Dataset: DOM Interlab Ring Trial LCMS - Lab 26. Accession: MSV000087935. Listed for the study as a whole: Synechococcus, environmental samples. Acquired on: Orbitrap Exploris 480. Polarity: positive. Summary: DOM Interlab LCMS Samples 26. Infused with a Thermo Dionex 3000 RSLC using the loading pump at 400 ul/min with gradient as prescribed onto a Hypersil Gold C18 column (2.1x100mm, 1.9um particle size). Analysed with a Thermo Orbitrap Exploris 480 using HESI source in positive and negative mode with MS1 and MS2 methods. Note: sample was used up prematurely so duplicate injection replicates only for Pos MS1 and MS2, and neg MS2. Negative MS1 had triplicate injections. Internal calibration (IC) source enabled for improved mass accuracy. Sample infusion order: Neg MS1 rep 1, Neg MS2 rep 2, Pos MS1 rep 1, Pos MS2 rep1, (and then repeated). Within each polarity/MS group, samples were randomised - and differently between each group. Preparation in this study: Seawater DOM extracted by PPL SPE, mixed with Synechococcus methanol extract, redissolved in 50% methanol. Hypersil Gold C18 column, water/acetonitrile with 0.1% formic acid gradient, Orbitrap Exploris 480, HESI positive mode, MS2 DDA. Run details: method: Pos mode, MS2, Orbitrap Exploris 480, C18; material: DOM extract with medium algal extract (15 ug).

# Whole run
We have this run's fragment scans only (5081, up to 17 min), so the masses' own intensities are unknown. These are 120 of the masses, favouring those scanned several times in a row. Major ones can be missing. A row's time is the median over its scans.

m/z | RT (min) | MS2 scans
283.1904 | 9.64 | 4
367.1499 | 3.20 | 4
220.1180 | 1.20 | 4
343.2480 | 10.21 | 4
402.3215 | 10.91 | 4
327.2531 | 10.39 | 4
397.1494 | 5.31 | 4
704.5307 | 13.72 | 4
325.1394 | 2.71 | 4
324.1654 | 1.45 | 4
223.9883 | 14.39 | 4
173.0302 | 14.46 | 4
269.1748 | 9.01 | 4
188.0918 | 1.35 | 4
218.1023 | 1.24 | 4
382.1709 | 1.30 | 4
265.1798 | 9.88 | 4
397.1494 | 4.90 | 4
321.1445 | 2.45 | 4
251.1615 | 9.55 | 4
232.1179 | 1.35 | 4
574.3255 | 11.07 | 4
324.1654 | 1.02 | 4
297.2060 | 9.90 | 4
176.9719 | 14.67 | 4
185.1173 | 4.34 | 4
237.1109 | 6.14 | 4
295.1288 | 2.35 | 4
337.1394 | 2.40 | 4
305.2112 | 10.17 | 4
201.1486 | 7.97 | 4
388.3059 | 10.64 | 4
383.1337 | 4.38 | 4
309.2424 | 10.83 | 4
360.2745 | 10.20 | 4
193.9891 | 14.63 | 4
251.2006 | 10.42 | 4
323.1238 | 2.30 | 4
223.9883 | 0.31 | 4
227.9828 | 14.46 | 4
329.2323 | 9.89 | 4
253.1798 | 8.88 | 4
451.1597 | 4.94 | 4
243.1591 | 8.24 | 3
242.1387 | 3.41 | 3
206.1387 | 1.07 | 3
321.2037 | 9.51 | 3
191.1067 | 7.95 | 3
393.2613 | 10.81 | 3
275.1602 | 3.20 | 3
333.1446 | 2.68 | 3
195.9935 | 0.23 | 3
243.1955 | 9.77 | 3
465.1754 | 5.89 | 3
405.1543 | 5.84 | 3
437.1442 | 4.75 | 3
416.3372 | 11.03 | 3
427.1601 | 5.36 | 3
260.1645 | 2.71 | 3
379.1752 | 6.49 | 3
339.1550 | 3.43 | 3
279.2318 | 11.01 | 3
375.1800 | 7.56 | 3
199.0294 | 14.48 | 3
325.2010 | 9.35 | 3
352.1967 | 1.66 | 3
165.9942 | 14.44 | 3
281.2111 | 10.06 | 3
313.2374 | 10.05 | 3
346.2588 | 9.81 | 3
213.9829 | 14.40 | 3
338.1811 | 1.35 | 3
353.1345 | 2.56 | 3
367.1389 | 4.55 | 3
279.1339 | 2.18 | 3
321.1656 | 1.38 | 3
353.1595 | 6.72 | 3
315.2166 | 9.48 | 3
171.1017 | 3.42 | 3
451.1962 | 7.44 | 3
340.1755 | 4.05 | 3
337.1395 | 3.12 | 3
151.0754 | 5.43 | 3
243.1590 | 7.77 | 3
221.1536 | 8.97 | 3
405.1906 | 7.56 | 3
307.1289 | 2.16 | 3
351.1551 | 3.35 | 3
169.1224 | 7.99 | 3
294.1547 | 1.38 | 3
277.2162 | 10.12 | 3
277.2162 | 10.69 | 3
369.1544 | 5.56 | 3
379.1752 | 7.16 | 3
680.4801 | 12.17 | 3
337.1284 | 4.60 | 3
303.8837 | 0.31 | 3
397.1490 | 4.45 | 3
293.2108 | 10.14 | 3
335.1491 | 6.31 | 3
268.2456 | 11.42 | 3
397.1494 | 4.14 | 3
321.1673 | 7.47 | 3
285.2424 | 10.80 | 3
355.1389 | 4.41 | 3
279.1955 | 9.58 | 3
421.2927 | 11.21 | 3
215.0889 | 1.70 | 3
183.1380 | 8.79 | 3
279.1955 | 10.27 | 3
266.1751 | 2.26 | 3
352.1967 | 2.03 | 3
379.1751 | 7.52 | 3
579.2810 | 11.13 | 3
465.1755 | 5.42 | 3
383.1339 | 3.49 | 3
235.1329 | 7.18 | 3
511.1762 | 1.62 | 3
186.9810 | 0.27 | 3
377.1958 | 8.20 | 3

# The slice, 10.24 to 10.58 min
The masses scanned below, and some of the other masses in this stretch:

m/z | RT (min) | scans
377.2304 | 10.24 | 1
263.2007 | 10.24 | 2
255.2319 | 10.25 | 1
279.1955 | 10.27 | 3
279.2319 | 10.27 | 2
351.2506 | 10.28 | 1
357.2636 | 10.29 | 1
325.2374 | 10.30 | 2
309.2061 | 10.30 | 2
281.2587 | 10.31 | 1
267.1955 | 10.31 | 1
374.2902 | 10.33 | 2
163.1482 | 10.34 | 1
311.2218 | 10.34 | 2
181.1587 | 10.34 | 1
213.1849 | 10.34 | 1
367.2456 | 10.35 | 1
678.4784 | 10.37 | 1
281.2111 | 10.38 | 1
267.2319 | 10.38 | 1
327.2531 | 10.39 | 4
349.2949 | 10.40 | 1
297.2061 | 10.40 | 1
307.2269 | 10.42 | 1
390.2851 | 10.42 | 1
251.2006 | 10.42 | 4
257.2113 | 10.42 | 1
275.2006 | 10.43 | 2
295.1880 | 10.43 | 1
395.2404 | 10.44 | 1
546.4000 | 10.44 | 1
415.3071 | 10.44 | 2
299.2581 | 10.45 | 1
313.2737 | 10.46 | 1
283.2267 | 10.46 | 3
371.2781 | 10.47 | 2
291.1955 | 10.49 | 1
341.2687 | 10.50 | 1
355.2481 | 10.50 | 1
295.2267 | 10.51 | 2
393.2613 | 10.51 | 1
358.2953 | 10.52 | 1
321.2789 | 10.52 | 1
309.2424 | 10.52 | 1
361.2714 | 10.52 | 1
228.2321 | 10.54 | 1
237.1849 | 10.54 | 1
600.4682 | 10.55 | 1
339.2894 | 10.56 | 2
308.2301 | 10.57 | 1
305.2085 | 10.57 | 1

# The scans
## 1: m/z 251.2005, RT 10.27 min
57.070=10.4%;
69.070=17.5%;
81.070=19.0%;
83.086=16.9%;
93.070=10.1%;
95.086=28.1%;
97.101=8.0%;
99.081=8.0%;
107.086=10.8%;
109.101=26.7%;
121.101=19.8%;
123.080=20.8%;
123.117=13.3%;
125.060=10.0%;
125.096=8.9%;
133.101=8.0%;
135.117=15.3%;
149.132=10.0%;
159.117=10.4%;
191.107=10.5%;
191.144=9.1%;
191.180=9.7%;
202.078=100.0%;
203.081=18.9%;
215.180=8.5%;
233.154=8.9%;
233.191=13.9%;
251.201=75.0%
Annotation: Likely formula C16H26O2 ([M+H]+, ion C16H27O2+). Estimated probability 0.89.
Candidates for C16H26O2 [M+H]+, with the chance of each: Sclareolide, CC1(C)CCCC2(C)C1CCC1(C)OC(=O)CC12: 0.05 | something else: 0.95
Annotated peaks: 57.070: C4H9+ | 69.070: C5H9+ | 81.070: C6H9+ | 83.086: C6H11+ | 93.070: C7H9+ | 95.086: C7H11+ | 97.101: C7H13+ | 99.081: C6H11O+ | 107.086: C8H11+ | 109.101: C8H13+ | 121.101: C9H13+ | 123.080: C8H11O+ | 123.117: C9H15+ | 125.060: C7H9O2+ | 125.096: C8H13O+ | 133.101: C10H13+ | 135.117: C10H15+ | 149.132: C11H17+ | 191.144: C13H19O+ (C3H8O lost) | 191.180: C14H23+ (C2H4O2 lost) | 215.180: C16H23+ (2 H2O lost) | 233.191: C16H25O+ (H2O lost) | 251.201: precursor

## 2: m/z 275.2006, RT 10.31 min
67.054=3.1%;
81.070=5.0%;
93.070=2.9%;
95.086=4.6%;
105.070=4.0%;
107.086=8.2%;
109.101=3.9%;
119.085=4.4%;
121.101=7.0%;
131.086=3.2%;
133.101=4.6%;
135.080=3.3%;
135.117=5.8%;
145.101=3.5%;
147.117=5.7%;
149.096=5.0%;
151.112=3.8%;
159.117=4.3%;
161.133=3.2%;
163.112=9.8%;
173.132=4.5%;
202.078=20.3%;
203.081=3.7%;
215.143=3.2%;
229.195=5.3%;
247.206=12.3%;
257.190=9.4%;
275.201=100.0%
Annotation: Ion formula C18H27O2+; adduct and structure open. Estimated probability 1.00.
Annotated peaks: 67.054: C5H7+ | 81.070: C6H9+ | 93.070: C7H9+ | 95.086: C7H11+ | 105.070: C8H9+ | 107.086: C8H11+ | 109.101: C8H13+ | 119.085: C9H11+ | 121.101: C9H13+ | 131.086: C10H11+ | 133.101: C10H13+ | 135.080: C9H11O+ | 135.117: C10H15+ | 145.101: C11H13+ | 147.117: C11H15+ | 149.096: C10H13O+ | 151.112: C10H15O+ | 159.117: C12H15+ | 161.133: C12H17+ | 163.112: C11H15O+ | 173.132: C13H17+ | 215.143: C15H19O+ (C3H8O lost) | 229.195: C17H25+ (CH2O2 lost) | 247.206: C17H27O+ (CO lost) | 257.190: C18H25O+ (H2O lost) | 275.201: precursor

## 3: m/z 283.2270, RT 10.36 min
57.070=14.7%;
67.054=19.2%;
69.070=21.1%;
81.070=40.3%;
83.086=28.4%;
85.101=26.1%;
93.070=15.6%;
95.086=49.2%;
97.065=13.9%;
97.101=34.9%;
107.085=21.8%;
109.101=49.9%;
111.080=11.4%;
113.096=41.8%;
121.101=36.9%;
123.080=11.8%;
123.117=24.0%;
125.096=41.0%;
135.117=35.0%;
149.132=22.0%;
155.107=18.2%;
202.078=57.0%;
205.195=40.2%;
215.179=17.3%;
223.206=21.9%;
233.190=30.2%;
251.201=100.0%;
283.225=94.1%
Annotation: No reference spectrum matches. No confident formula. Neutral losses: CH4O to 251.201, C2H4O2 to 223.206. Low-mass fragments fit 155.107 C9H15O2+, 149.132 C11H17+, 135.117 C10H15+, 125.096 C8H13O+, 123.117 C9H15+, 123.080 C8H11O+, 121.101 C9H13+, 113.096 C7H13O+, 111.080 C7H11O+, 109.101 C8H13+, 107.085 C8H11+, 97.101 C7H13+, 97.065 C6H9O+, 95.086 C7H11+, 93.070 C7H9+, 85.101 C6H13+, 83.086 C6H11+, 81.070 C6H9+, 69.070 C5H9+, 67.054 C5H7+, 57.070 C4H9+.

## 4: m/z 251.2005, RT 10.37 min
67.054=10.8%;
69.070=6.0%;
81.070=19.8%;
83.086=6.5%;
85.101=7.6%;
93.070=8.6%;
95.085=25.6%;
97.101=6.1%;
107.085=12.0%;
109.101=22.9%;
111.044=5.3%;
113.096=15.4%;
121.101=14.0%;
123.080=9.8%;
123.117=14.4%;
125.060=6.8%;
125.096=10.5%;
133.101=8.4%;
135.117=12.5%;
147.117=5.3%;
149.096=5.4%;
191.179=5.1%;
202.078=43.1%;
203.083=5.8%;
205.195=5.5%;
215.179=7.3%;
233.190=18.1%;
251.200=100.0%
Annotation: Ion formula C16H27O2+; adduct and structure open. Estimated probability 1.00.
Annotated peaks: 67.054: C5H7+ | 69.070: C5H9+ | 81.070: C6H9+ | 83.086: C6H11+ | 85.101: C6H13+ | 93.070: C7H9+ | 95.085: C7H11+ | 97.101: C7H13+ | 107.085: C8H11+ | 109.101: C8H13+ | 111.044: C6H7O2+ | 113.096: C7H13O+ | 121.101: C9H13+ | 123.080: C8H11O+ | 123.117: C9H15+ | 125.060: C7H9O2+ | 125.096: C8H13O+ | 133.101: C10H13+ | 135.117: C10H15+ | 147.117: C11H15+ | 149.096: C10H13O+ | 191.179: C14H23+ (C2H4O2 lost) | 205.195: C15H25+ (CH2O2 lost) | 215.179: C16H23+ (2 H2O lost) | 233.190: C16H25O+ (H2O lost) | 251.200: precursor

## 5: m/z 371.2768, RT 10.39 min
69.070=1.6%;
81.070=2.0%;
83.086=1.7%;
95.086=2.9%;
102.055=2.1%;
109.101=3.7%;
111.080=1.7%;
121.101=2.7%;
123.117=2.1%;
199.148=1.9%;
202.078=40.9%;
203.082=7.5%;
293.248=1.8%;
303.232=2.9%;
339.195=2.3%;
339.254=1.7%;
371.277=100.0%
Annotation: Ion formula probably C19H40NaO5+. This ion alone may not settle the call.

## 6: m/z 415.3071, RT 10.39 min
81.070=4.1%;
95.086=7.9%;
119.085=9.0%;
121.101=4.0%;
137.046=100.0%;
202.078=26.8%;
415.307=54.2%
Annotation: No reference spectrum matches. Candidate ion formulas, none certain: C24H39N4O2+, score 0.38. Low-mass fragments fit 137.046 C5H5N4O+, 119.085 C9H11+, 95.086 C7H11+.

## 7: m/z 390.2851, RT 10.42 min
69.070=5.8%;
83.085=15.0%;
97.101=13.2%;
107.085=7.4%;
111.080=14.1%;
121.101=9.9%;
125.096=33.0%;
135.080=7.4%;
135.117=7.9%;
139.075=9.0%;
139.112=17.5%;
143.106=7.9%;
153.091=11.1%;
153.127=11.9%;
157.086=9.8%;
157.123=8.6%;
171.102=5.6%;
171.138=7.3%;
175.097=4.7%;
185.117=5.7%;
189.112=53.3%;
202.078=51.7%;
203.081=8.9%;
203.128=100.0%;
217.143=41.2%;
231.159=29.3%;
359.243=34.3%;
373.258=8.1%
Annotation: Likely formula C20H36O6 ([M+NH4]+, ion C20H40NO6+). Estimated probability 0.87.
Annotated peaks: 69.070: C5H9+ | 83.085: C6H11+ | 97.101: C7H13+ | 107.085: C8H11+ | 111.080: C7H11O+ | 121.101: C9H13+ | 125.096: C8H13O+ | 135.080: C9H11O+ | 135.117: C10H15+ | 139.075: C8H11O2+ | 139.112: C9H15O+ | 143.106: C8H15O2+ | 153.091: C9H13O2+ | 153.127: C10H17O+ | 157.086: C8H13O3+ | 157.123: C9H17O2+ | 171.102: C9H15O3+ | 171.138: C10H19O2+ | 175.097: C8H15O4+ | 185.117: C10H17O3+ | 189.112: C9H17O4+ | 203.128: C10H19O4+ | 217.143: C11H21O4+ | 231.159: C12H23O4+ | 359.243: C19H35O6+ (CH5N lost) | 373.258: C20H37O6+ (NH3 lost)

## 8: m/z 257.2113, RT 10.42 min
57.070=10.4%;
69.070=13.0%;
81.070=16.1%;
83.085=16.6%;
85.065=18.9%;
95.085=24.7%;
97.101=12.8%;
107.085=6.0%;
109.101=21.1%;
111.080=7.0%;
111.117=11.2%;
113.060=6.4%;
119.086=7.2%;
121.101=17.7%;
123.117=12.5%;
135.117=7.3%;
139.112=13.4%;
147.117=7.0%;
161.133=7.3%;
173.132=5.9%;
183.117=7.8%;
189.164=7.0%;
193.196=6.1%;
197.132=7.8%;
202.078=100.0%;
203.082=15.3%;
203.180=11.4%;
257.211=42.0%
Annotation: Likely formula C15H28O3 ([M+H]+, ion C15H29O3+). Estimated probability 0.92.
Annotated peaks: 57.070: C4H9+ | 69.070: C5H9+ | 81.070: C6H9+ | 83.085: C6H11+ | 85.065: C5H9O+ | 95.085: C7H11+ | 97.101: C7H13+ | 107.085: C8H11+ | 109.101: C8H13+ | 111.080: C7H11O+ | 111.117: C8H15+ | 113.060: C6H9O2+ | 119.086: C9H11+ | 121.101: C9H13+ | 123.117: C9H15+ | 135.117: C10H15+ | 139.112: C9H15O+ | 161.133: C12H17+ | 173.132: C13H17+ | 189.164: C14H21+ | 193.196: C14H25+ (CH2O2 + H2O lost) | 203.180: C15H23+ (3 H2O lost) | 257.211: precursor

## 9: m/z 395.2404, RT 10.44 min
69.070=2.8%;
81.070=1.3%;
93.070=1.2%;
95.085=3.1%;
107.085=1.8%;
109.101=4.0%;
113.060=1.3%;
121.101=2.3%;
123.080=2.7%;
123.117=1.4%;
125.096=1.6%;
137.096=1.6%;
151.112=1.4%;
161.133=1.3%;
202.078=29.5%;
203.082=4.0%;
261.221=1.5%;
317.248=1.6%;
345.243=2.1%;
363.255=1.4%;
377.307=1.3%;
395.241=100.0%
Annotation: Elutes with scan 7, and the two masses fit one molecule, C20H36O6, as [M+NH4]+ there and [M+Na]+ here. The ion is then C20H36NaO6+.

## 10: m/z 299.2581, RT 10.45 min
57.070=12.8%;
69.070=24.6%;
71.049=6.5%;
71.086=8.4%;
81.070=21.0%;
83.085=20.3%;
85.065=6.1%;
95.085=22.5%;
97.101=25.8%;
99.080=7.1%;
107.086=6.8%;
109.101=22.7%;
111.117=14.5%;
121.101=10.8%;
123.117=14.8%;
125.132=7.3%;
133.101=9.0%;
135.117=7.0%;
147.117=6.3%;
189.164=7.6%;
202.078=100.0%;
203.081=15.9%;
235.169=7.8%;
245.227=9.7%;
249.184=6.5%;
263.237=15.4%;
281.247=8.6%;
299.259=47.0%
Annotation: Likely formula C18H34O3 ([M+H]+, ion C18H35O3+). Estimated probability 0.84.
Annotated peaks: 57.070: C4H9+ | 69.070: C5H9+ | 71.049: C4H7O+ | 71.086: C5H11+ | 81.070: C6H9+ | 83.085: C6H11+ | 85.065: C5H9O+ | 95.085: C7H11+ | 97.101: C7H13+ | 99.080: C6H11O+ | 107.086: C8H11+ | 109.101: C8H13+ | 111.117: C8H15+ | 121.101: C9H13+ | 123.117: C9H15+ | 125.132: C9H17+ | 133.101: C10H13+ | 135.117: C10H15+ | 147.117: C11H15+ | 245.227: C18H29+ (3 H2O lost) | 263.237: C18H31O+ (2 H2O lost) | 281.247: C18H33O2+ (H2O lost) | 299.259: precursor

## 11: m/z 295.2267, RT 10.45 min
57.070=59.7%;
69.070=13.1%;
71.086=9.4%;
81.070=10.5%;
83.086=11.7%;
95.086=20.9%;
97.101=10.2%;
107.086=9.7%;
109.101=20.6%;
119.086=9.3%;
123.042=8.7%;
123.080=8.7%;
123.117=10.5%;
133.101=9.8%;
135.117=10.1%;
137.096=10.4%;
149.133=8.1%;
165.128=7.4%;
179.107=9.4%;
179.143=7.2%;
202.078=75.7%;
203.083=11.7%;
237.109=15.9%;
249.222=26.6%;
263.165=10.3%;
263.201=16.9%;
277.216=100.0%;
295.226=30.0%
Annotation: Likely formula C18H30O3 ([M+H]+, ion C18H31O3+). Estimated probability 0.88.
Annotated peaks: 57.070: C4H9+ | 69.070: C5H9+ | 71.086: C5H11+ | 81.070: C6H9+ | 83.086: C6H11+ | 95.086: C7H11+ | 97.101: C7H13+ | 107.086: C8H11+ | 109.101: C8H13+ | 119.086: C9H11+ | 123.080: C8H11O+ | 123.117: C9H15+ | 133.101: C10H13+ | 135.117: C10H15+ | 137.096: C9H13O+ | 149.133: C11H17+ | 165.128: C11H17O+ | 179.107: C11H15O2+ | 179.143: C12H19O+ | 249.222: C17H29O+ (CH2O2 lost) | 263.201: C17H27O2+ (CH4O lost) | 277.216: C18H29O2+ (H2O lost) | 295.226: precursor

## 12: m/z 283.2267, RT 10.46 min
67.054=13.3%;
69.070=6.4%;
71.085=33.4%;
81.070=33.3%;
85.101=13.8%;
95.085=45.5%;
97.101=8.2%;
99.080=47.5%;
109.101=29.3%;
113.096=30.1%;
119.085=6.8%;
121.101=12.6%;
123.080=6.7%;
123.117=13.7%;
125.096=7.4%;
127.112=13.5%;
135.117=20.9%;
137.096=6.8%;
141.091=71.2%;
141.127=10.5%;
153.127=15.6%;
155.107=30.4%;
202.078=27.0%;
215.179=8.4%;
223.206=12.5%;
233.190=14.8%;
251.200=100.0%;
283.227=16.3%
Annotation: A weak lead: FA 16:2;O methyl ester, C17H30O3, [M+H]+. Estimated probability 0.52.
Annotated peaks: 67.054: C5H7+ | 69.070: C5H9+ | 71.085: C5H11+ | 81.070: C6H9+ | 85.101: C6H13+ | 95.085: C7H11+ | 97.101: C7H13+ | 99.080: C6H11O+ | 109.101: C8H13+ | 113.096: C7H13O+ | 119.085: C9H11+ | 121.101: C9H13+ | 123.080: C8H11O+ | 123.117: C9H15+ | 125.096: C8H13O+ | 127.112: C8H15O+ | 135.117: C10H15+ | 137.096: C9H13O+ | 141.091: C8H13O2+ | 141.127: C9H17O+ | 153.127: C10H17O+ | 155.107: C9H15O2+ | 215.179: C16H23+ | 223.206: C15H27O+ (C2H4O2 lost) | 233.190: C16H25O+ | 251.200: C16H27O2+ (CH4O lost) | 283.227: precursor

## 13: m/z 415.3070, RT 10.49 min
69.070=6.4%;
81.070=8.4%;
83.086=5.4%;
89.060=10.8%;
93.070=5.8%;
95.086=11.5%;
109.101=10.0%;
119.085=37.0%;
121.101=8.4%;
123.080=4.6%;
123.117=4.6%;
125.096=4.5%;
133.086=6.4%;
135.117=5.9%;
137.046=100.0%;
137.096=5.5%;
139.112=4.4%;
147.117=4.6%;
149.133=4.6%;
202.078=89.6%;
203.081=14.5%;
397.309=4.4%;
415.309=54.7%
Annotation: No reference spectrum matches. Candidate ion formulas, none certain: C24H39N4O2+, score 0.48. Low-mass fragments fit 137.096 C9H13O+, 137.046 C5H5N4O+, 135.117 C10H15+, 133.086 C6H13O3+, 121.101 C9H13+, 119.085 C9H11+, 109.101 C8H13+, 95.086 C7H11+, 93.070 C7H9+, 89.060 C4H9O2+, 83.086 C6H11+, 81.070 C6H9+, 69.070 C5H9+.

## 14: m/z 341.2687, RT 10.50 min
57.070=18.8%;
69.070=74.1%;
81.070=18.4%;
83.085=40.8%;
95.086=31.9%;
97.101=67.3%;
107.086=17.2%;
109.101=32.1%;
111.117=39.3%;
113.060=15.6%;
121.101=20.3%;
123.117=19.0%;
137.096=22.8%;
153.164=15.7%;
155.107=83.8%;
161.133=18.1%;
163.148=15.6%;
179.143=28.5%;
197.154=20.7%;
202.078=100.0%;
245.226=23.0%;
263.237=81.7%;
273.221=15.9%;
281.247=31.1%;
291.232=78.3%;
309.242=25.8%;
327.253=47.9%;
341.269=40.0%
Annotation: Likely formula C20H36O4 ([M+H]+, ion C20H37O4+). Estimated probability 0.86.
Annotated peaks: 57.070: C4H9+ | 69.070: C5H9+ | 81.070: C6H9+ | 83.085: C6H11+ | 95.086: C7H11+ | 97.101: C7H13+ | 107.086: C8H11+ | 109.101: C8H13+ | 111.117: C8H15+ | 113.060: C6H9O2+ | 121.101: C9H13+ | 123.117: C9H15+ | 137.096: C9H13O+ | 153.164: C11H21+ | 155.107: C9H15O2+ | 161.133: C12H17+ | 163.148: C12H19+ | 179.143: C12H19O+ | 197.154: C12H21O2+ | 245.226: C18H29+ | 263.237: C18H31O+ (C2H6O3 lost) | 273.221: C19H29O+ | 281.247: C18H33O2+ (C2H4O2 lost) | 291.232: C19H31O2+ | 309.242: C19H33O3+ (CH4O lost) | 327.253: C19H35O4+ (CH2 lost) | 341.269: precursor

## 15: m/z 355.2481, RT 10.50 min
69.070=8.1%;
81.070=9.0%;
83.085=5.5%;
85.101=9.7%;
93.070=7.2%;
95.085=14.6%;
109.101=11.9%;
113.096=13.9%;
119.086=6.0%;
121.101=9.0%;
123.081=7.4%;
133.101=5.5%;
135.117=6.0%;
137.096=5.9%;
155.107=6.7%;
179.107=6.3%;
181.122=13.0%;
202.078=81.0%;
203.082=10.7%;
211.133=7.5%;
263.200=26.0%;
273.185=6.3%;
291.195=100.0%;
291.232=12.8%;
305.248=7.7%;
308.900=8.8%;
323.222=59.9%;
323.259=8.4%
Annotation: Likely formula C20H34O5 ([M+H]+, ion C20H35O5+). Estimated probability 0.90.
Annotated peaks: 69.070: C5H9+ | 81.070: C6H9+ | 83.085: C6H11+ | 85.101: C6H13+ | 93.070: C7H9+ | 95.085: C7H11+ | 109.101: C8H13+ | 113.096: C7H13O+ | 119.086: C9H11+ | 121.101: C9H13+ | 123.081: C8H11O+ | 133.101: C10H13+ | 135.117: C10H15+ | 137.096: C9H13O+ | 155.107: C9H15O2+ | 179.107: C11H15O2+ | 181.122: C11H17O2+ | 211.133: C12H19O3+ | 263.200: C17H27O2+ (C3H8O3 lost) | 273.185: C18H25O2+ | 291.195: C18H27O3+ | 291.232: C19H31O2+ (CH2O2 + H2O lost) | 323.222: C19H31O4+ (CH4O lost)

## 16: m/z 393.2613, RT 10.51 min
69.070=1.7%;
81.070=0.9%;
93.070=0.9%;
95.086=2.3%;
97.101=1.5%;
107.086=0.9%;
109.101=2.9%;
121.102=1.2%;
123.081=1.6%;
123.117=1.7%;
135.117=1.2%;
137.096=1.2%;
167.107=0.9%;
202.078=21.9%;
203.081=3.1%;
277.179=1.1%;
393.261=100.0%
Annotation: Ion formula C21H38NaO5+; adduct and structure open. This ion alone may not settle the call.

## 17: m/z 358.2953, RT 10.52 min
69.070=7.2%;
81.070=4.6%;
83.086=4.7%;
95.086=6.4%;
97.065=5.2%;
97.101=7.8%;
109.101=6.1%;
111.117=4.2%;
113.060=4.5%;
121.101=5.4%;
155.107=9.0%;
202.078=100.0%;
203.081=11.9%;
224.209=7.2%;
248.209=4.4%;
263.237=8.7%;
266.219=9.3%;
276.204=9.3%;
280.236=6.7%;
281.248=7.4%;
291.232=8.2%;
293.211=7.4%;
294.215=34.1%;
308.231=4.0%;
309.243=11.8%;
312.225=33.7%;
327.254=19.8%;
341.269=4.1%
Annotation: Appears at about the same time as scan 14, and together they fit one molecule, C20H36O4, as [M+H]+ there and [M+NH4]+ here. The ion is then C20H40NO4+.

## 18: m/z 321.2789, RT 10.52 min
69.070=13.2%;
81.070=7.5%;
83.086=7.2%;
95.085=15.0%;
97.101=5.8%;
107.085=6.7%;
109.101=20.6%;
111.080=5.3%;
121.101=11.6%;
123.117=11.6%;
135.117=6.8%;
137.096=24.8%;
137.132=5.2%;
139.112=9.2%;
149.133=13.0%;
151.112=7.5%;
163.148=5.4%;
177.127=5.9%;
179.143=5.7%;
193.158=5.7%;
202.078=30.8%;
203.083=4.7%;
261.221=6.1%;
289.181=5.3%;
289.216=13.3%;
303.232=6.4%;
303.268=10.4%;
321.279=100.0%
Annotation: Ion formula C21H37O2+; adduct and structure open. Estimated probability 0.98.
Annotated peaks: 69.070: C5H9+ | 81.070: C6H9+ | 83.086: C6H11+ | 95.085: C7H11+ | 97.101: C7H13+ | 107.085: C8H11+ | 109.101: C8H13+ | 111.080: C7H11O+ | 121.101: C9H13+ | 123.117: C9H15+ | 135.117: C10H15+ | 137.096: C9H13O+ | 137.132: C10H17+ | 139.112: C9H15O+ | 149.133: C11H17+ | 151.112: C10H15O+ | 163.148: C12H19+ | 177.127: C12H17O+ | 179.143: C12H19O+ | 193.158: C13H21O+ | 261.221: C18H29O+ (C3H8O lost) | 303.268: C21H35O+ (H2O lost) | 321.279: precursor

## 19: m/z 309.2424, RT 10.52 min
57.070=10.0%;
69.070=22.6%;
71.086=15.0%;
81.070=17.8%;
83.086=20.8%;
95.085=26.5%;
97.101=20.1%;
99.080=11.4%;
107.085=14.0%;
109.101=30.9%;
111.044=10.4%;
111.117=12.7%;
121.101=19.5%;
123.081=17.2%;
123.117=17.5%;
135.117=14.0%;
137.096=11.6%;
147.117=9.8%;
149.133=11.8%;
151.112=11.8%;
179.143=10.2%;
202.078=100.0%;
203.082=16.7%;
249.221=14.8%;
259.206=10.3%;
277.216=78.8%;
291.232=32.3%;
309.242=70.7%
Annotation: Ion formula C19H33O3+; adduct and structure open. Estimated probability 1.00.
Annotated peaks: 57.070: C4H9+ | 69.070: C5H9+ | 71.086: C5H11+ | 81.070: C6H9+ | 83.086: C6H11+ | 95.085: C7H11+ | 97.101: C7H13+ | 99.080: C6H11O+ | 107.085: C8H11+ | 109.101: C8H13+ | 111.044: C6H7O2+ | 111.117: C8H15+ | 121.101: C9H13+ | 123.081: C8H11O+ | 123.117: C9H15+ | 135.117: C10H15+ | 137.096: C9H13O+ | 147.117: C11H15+ | 149.133: C11H17+ | 151.112: C10H15O+ | 179.143: C12H19O+ | 249.221: C17H29O+ (C2H4O2 lost) | 259.206: C18H27O+ | 277.216: C18H29O2+ (CH4O lost) | 291.232: C19H31O2+ (H2O lost) | 309.242: precursor

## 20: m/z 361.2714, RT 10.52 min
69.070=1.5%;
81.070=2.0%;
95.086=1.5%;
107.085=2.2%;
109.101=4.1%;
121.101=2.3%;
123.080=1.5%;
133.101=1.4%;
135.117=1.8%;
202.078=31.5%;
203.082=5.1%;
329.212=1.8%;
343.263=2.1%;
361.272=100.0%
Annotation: Ion formula C21H38NaO3+; adduct and structure open. This ion alone may not settle the call.

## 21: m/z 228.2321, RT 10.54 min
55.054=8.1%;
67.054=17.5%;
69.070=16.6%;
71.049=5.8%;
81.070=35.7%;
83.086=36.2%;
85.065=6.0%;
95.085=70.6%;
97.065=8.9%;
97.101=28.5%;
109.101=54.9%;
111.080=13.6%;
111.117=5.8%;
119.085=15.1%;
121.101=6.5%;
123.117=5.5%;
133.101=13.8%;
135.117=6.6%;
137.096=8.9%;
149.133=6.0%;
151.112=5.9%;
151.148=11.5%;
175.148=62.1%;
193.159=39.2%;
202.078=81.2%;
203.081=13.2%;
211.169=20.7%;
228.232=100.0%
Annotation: Ion formula C14H30NO+; adduct and structure open. Estimated probability 0.97.
Annotated peaks: 55.054: C4H7+ | 67.054: C5H7+ | 69.070: C5H9+ | 71.049: C4H7O+ | 81.070: C6H9+ | 83.086: C6H11+ | 85.065: C5H9O+ | 95.085: C7H11+ | 97.065: C6H9O+ | 97.101: C7H13+ | 109.101: C8H13+ | 111.080: C7H11O+ | 111.117: C8H15+ | 121.101: C9H13+ | 123.117: C9H15+ | 151.148: C11H19+ | 228.232: precursor

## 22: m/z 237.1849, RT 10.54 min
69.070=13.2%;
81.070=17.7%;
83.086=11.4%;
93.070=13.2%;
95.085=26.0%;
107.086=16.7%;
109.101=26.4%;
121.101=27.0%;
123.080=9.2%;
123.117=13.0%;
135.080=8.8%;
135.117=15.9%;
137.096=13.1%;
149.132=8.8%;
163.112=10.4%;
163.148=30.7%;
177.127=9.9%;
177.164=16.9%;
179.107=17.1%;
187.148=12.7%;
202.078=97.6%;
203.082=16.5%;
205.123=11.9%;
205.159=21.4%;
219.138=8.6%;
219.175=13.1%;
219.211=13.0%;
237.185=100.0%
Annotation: Likely formula C15H24O2 ([M+H]+, ion C15H25O2+). Estimated probability 0.94.
Annotated peaks: 69.070: C5H9+ | 81.070: C6H9+ | 83.086: C6H11+ | 93.070: C7H9+ | 95.085: C7H11+ | 107.086: C8H11+ | 109.101: C8H13+ | 121.101: C9H13+ | 123.080: C8H11O+ | 123.117: C9H15+ | 135.080: C9H11O+ | 135.117: C10H15+ | 137.096: C9H13O+ | 149.132: C11H17+ (C4H8O2 lost) | 163.112: C11H15O+ (C4H10O lost) | 163.148: C12H19+ (C3H6O2 lost) | 177.127: C12H17O+ (C3H8O lost) | 177.164: C13H21+ (C2H4O2 lost) | 179.107: C11H15O2+ (C4H10 lost) | 187.148: C14H19+ | 205.159: C14H21O+ (CH4O lost) | 219.175: C15H23O+ (H2O lost) | 237.185: precursor

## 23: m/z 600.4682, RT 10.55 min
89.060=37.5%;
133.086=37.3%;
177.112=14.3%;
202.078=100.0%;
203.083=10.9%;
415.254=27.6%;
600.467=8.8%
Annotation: Tentatively Polidocanol, CCCCCCCCCCCCOCCOCCOCCOCCOCCOCCOCCOCCOCCO or a related isomer (C30H62O10, [M+NH4]+). Estimated probability 0.56.
Annotated peaks: 89.060: C4H9O2+ | 133.086: C6H13O3+ | 177.112: C8H17O4+ | 415.254: C18H39O10+ | 600.467: precursor

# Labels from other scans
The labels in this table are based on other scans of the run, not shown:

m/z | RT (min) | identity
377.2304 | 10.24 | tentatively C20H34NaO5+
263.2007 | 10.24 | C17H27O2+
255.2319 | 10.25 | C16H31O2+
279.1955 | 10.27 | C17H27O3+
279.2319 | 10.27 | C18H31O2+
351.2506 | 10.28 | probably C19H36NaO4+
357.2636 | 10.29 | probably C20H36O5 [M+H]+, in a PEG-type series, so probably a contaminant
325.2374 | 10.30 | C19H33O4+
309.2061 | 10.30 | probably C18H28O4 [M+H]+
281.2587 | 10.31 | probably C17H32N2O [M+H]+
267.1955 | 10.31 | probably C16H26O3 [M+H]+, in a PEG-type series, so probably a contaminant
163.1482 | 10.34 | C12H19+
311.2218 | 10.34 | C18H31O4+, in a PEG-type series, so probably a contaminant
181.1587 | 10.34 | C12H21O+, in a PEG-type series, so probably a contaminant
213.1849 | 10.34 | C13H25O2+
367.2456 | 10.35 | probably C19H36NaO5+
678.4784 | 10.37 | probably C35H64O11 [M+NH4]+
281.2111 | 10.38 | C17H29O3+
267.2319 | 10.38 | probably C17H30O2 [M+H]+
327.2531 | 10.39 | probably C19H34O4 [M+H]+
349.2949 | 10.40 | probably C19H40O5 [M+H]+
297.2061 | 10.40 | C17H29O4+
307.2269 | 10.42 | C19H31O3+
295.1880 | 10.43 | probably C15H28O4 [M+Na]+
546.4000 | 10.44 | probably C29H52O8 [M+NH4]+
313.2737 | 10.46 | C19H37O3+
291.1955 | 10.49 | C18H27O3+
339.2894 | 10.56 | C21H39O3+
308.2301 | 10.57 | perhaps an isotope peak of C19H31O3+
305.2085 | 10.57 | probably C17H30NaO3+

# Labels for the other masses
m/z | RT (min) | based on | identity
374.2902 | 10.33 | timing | probably [M+NH4]+ of the molecule that gives 357.2636 (C20H36O5), in a PEG-type series, so probably a contaminant
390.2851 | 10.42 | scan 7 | probably C20H36O6 [M+NH4]+
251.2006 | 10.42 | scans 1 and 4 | probably C16H26O2 [M+H]+
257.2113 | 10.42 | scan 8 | probably C15H28O3 [M+H]+
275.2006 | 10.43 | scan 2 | C18H27O2+
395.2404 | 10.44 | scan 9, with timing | probably [M+Na]+ of the molecule that gives 390.2851 (C20H36O6)
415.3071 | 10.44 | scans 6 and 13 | unlabelled
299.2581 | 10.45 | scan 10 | probably C18H34O3 [M+H]+
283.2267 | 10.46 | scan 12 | tentatively FA 16:2;O methyl ester, C17H30O3 [M+H]+
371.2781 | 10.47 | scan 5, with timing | probably [M+Na]+ of the molecule that gives 349.2949 (C19H40O5)
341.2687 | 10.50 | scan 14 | probably C20H36O4 [M+H]+
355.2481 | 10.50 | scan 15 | probably C20H34O5 [M+H]+, in a PEG-type series, so probably a contaminant
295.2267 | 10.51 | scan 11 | probably C18H30O3 [M+H]+
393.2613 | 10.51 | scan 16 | probably C21H38NaO5+
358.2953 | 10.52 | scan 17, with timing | probably [M+NH4]+ of the molecule that gives 341.2687 (C20H36O4)
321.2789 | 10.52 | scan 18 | C21H37O2+
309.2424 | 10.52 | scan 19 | C19H33O3+
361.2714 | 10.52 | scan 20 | probably C21H38NaO3+
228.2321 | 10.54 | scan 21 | C14H30NO+
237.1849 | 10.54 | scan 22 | probably C15H24O2 [M+H]+
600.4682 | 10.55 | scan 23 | tentatively Polidocanol or an isomer, C30H62O10 [M+NH4]+, usually a lab contaminant

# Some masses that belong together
- At 10.29 min, 2 masses probably come from one molecule, C20H36O5, in a PEG-type series, so probably a contaminant: 357.2636 [M+H]+ and 374.2902 [M+NH4]+.
- At 10.40 min, 2 masses probably come from one molecule, C19H40O5: 349.2949 [M+H]+ and 371.2781 [M+Na]+.
- At 10.42 min, 2 masses probably come from one molecule, C20H36O6: 390.2851 [M+NH4]+ and 395.2404 [M+Na]+.
- At 10.50 min, 2 masses probably come from one molecule, C20H36O4: 341.2687 [M+H]+ and 358.2953 [M+NH4]+.